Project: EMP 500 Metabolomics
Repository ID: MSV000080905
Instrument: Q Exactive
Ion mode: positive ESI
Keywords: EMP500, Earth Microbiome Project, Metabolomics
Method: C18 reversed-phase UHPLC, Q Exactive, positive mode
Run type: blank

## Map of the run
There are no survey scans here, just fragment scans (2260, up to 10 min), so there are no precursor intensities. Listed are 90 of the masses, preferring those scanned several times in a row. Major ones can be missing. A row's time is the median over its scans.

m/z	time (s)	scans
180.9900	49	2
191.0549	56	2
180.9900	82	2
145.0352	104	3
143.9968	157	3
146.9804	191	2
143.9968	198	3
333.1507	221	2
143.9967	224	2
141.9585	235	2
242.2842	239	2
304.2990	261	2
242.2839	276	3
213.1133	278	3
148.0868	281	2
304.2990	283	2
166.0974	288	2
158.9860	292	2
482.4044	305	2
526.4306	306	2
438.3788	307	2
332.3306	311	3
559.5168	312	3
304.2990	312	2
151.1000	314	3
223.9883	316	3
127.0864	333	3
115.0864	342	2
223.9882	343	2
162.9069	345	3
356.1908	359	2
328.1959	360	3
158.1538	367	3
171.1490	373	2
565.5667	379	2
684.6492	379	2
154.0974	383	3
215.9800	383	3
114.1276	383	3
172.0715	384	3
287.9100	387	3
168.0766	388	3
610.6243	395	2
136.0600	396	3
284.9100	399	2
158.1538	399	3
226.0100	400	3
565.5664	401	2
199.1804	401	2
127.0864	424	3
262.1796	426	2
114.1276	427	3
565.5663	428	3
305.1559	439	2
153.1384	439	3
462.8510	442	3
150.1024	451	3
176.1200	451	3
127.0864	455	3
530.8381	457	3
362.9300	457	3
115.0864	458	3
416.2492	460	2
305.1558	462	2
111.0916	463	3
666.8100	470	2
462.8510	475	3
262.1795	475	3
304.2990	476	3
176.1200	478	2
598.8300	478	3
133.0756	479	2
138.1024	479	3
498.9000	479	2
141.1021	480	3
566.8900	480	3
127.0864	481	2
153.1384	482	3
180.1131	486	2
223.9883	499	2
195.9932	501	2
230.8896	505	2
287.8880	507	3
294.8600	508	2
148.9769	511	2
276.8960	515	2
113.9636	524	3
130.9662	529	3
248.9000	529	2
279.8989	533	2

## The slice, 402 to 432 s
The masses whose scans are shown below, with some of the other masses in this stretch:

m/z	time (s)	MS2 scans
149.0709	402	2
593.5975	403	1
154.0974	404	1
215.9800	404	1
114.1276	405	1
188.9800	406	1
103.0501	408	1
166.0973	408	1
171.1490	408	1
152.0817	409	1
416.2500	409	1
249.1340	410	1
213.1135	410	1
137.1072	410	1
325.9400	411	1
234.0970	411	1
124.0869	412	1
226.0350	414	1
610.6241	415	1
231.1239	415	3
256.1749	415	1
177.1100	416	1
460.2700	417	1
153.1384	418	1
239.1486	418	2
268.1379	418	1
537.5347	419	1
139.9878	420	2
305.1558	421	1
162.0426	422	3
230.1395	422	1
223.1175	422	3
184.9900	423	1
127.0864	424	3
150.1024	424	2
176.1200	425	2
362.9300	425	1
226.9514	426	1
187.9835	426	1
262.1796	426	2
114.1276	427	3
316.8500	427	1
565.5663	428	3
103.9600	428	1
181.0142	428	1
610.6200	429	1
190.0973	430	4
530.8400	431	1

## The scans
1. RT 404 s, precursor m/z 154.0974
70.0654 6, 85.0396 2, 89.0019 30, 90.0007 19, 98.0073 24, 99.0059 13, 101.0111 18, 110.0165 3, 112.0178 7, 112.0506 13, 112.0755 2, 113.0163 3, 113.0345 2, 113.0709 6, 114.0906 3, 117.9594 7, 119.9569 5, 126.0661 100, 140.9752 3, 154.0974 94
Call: Ion C7H12N3O+, likely [M+H]+ of C7H11N3O; structure open. (p = 0.80).
Annotated peaks:
  70.0654: C4H8N+ (loss of C3H4N2O)
  112.0506: C4H6N3O+ (loss of C3H6)
  113.0709: C5H9N2O+ (loss of C2H3N)
  126.0661: C5H8N3O+ (loss of C2H4)
  154.0974: C7H12N3O+ (precursor)

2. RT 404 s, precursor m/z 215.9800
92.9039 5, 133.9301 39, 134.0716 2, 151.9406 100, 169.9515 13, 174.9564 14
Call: Reads as inorganic or metal-containing ion. (p = 0.80)

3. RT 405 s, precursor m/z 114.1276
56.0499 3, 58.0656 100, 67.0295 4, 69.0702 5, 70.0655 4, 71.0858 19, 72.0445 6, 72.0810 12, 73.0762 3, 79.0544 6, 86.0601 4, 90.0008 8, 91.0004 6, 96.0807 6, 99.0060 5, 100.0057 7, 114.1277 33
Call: Ion C7H16N+, likely [M+H]+ of C7H15N; structure open. (p = 0.86).
Annotated peaks:
  58.0656: C3H8N+ (loss of C4H8)
  69.0702: C5H9+ (loss of C2H7N)
  71.0858: C5H11+ (loss of C2H5N)
  72.0810: C4H10N+ (loss of C3H6)
  114.1277: C7H16N+ (precursor)

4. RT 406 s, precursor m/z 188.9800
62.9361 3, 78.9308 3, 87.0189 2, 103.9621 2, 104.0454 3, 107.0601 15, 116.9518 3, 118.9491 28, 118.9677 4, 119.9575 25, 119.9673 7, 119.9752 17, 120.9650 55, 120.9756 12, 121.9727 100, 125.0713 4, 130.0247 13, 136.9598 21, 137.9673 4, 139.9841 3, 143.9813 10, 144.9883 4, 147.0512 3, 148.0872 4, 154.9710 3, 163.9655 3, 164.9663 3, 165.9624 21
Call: Reads as inorganic or metal-containing ion. (p = 0.80)

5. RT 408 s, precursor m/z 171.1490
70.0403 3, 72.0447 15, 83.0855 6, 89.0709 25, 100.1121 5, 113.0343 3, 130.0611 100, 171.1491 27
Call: Ion C9H19N2O+, likely [M+H]+ of C9H18N2O; structure open. Some main peaks are unassigned, so the spectrum may be mixed.

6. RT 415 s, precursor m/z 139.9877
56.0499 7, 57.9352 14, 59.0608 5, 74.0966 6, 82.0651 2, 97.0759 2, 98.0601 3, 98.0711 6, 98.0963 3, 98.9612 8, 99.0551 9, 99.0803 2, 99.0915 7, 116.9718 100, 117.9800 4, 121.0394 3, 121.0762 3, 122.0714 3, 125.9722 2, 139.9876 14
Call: Likely nickel adduct ion: NiC4H6N2+. (p = 0.60)

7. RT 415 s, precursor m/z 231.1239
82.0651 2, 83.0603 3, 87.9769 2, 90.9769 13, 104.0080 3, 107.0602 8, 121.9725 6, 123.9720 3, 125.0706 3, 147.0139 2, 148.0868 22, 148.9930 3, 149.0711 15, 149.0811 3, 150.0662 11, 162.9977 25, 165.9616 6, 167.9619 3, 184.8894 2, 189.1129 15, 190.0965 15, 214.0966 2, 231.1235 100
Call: The ion is C12H15N4O+. A better scan would help confirm this. (p = 0.95).
Annotated peaks:
  82.0651: C5H8N+
  83.0603: C4H7N2+
  107.0602: C6H7N2+
  125.0706: C6H9N2O+
  148.0868: C8H10N3+ (loss of C4H5NO)
  149.0711: C8H9N2O+ (loss of C4H6N2)
  150.0662: C7H8N3O+ (loss of C5H7N)
  189.1129: C10H13N4+ (loss of C2H2O)
  190.0965: C10H12N3O+ (loss of C2H3N)
  214.0966: C12H12N3O+ (loss of NH3)
  231.1235: C12H15N4O+ (precursor)

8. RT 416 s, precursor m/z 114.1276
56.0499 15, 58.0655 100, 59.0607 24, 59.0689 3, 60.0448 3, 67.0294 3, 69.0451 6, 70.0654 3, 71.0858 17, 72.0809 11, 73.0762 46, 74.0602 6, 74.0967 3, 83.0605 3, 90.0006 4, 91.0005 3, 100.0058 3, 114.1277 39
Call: Ion C7H16N+, likely [M+H]+ of C7H15N; structure open. (p = 0.74).
Annotated peaks:
  56.0499: C3H6N+ (loss of C4H10)
  58.0655: C3H8N+ (loss of C4H8)
  71.0858: C5H11+ (loss of C2H5N)
  72.0809: C4H10N+ (loss of C3H6)
  114.1277: C7H16N+ (precursor)
Possible structures for C7H15N [M+H]+ (probability):
  N-ethenyl-3-methylbutan-1-amine, C=CNCCC(C)C (0.06)
  1-(3-methylbutyl)aziridine, CC(C)CCN1CC1 (0.05)
  other (0.89)

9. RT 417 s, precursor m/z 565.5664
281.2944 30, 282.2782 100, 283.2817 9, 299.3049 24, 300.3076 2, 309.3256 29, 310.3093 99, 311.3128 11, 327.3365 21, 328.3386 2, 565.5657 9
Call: [M+H]+ of C36H72N2O2; probably N-[2-(hexadecanoylamino)ethyl]octadecanamide, CCCCCCCCCCCCCCCCCC(=O)NCCNC(=O)CCCCCCCCCCCCCCC or a near isomer. (p = 0.73). Class: Fatty Acyls.
Annotated peaks:
  281.2944: C18H37N2+
  282.2782: C18H36NO+
  299.3049: C18H39N2O+
  309.3256: C20H41N2+
  310.3093: C20H40NO+
  327.3365: C20H43N2O+
  565.5657: C36H73N2O2+ (precursor)

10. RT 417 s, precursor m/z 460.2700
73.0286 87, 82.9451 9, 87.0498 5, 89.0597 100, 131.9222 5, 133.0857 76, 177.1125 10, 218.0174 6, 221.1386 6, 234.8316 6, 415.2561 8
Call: Small ions: 89.0597 C4H9O2+, 73.0286 C3H5O2+. Candidate ion formulas, none certain: C26H38NO6+ 0.12.

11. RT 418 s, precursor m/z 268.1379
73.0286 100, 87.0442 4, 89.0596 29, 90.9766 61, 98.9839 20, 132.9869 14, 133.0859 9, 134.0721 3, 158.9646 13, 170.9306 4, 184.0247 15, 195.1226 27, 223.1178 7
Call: Ion C10H22NO7+, likely [M+NH4]+ of C10H18O7; structure open. (p = 0.86). Class: Carboxylic acids and derivatives. A better scan would help confirm this.
Annotated peaks:
  73.0286: C3H5O2+
  89.0596: C4H9O2+
  195.1226: C8H19O5+ (loss of C2H3NO2)
  223.1178: C9H19O6+ (loss of CH3NO)
Possible structures for C10H18O7 [M+NH4]+ (probability):
  2-[2-[2-(2-formyloxyethoxy)ethoxy]ethoxy]ethyl formate, O=COCCOCCOCCOCCOC=O (0.36)
  O=CC(=O)OCCOCCOCCOCCO (in silico) (0.05)
  other (0.59)

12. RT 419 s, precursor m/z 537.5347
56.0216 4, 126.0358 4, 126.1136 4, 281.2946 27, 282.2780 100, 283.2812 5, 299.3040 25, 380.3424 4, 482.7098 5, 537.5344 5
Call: The ion is C34H69N2O2+. A better scan would help confirm this.

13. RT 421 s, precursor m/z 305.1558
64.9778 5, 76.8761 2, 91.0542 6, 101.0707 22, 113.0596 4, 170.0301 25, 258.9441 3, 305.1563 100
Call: Ion formula probably C12H26NaO7+. This ion alone may not settle the call.

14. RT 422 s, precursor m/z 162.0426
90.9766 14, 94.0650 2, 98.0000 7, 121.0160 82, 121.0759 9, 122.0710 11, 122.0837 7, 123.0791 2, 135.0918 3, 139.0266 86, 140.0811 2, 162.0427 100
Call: No annotation.

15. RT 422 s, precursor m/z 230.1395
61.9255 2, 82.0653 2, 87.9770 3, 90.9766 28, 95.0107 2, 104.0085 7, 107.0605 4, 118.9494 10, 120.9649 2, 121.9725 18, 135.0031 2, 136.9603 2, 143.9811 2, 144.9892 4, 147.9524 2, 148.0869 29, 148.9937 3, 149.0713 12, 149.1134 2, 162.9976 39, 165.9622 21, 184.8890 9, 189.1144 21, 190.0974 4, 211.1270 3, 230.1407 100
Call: Ion formula probably C12H16N5+. A better scan would help confirm this.

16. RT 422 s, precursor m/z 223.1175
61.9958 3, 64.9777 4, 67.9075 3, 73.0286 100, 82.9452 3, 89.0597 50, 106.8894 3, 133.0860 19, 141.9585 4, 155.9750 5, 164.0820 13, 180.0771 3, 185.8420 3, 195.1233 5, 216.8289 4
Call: Tentatively 2-[2-[2-(2-hydroxyethoxy)ethoxy]ethoxy]ethyl formate, O=COCCOCCOCCOCCO (C9H18O6, [M+H]+). (p = 0.53). Class: Carboxylic acids and derivatives.
Annotated peaks:
  73.0286: C3H5O2+
  89.0597: C4H9O2+
  195.1233: C8H19O5+ (loss of CO)
Possible structures for C9H18O6 [M+H]+ (probability):
  2-[2-[2-(2-hydroxyethoxy)ethoxy]ethoxy]ethyl formate, O=COCCOCCOCCOCCO (0.53)
  other (0.47)

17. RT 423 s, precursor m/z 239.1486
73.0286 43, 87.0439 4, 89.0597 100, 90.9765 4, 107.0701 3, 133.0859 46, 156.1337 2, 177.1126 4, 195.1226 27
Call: [M+H]+ of C10H22O6, probably pentaethylene glycol, OCCOCCOCCOCCOCCO. (p = 0.88).
Annotated peaks:
  73.0286: C3H5O2+
  87.0439: C4H7O2+
  89.0597: C4H9O2+ (*CCOCCO)
  195.1226: C8H19O5+ (loss of C2H4O)
Possible structures for C10H22O6 [M+H]+ (probability):
  pentaethylene glycol, OCCOCCOCCOCCOCCO (0.88)
  other (0.12)

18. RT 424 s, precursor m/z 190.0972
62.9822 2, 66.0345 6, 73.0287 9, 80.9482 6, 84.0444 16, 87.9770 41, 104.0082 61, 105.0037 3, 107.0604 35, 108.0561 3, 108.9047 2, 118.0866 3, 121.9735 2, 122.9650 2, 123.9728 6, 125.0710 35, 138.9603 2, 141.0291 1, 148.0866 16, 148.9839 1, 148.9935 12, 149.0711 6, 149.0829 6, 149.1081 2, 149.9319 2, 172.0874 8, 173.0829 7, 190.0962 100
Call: Ion formula probably C10H12N3O+.

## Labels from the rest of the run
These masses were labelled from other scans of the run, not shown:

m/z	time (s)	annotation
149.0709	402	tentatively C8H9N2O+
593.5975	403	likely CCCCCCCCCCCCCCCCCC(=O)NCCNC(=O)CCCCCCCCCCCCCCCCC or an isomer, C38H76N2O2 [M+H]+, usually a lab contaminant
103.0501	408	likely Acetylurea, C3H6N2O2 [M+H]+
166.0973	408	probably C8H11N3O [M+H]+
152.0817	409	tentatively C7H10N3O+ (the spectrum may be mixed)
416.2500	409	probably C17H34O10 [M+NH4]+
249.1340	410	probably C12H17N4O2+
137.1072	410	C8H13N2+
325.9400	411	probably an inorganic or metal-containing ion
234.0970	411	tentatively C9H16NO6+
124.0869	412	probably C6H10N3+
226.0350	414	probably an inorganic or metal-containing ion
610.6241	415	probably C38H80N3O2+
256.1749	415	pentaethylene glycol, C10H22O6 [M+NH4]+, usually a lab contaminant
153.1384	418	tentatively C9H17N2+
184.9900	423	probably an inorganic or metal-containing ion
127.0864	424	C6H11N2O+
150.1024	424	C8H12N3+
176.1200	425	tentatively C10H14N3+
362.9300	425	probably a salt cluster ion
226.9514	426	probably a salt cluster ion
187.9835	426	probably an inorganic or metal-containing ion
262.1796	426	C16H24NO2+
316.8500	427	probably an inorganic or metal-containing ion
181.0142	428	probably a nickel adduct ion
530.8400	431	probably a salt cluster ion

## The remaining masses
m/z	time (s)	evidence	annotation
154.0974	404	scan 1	probably C7H11N3O [M+H]+
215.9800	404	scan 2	probably an inorganic or metal-containing ion
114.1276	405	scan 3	probably C7H15N [M+H]+
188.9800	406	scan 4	probably an inorganic or metal-containing ion
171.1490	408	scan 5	probably C9H18N2O [M+H]+ (the spectrum may be mixed)
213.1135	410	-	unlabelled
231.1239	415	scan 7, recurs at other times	probably C12H15N4O+ (perhaps background, or a peak's tail)
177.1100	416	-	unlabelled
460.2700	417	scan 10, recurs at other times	unlabelled (perhaps background, or a peak's tail)
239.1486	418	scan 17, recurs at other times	likely pentaethylene glycol, C10H22O6 [M+H]+, usually a lab contaminant (perhaps background, or a peak's tail)
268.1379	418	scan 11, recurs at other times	probably C10H18O7 [M+NH4]+ (perhaps background, or a peak's tail)
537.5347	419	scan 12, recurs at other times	probably C34H69N2O2+ (perhaps background, or a peak's tail)
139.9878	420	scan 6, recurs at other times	probably a nickel adduct ion (perhaps background, or a peak's tail)
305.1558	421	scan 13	tentatively C12H26NaO7+
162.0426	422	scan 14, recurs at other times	unlabelled (perhaps background, or a peak's tail)
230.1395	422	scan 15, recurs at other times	tentatively C12H16N5+ (perhaps background, or a peak's tail)
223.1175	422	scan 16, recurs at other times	tentatively 2-[2-[2-(2-hydroxyethoxy)ethoxy]ethoxy]ethyl formate, C9H18O6 [M+H]+, usually a lab contaminant (perhaps background, or a peak's tail)
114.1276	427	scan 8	probably C7H15N [M+H]+
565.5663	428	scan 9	likely N-[2-(hexadecanoylamino)ethyl]octadecanamide or an isomer, C36H72N2O2 [M+H]+, usually a lab contaminant
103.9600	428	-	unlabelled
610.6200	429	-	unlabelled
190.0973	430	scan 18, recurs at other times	tentatively C10H12N3O+ (perhaps background, or a peak's tail)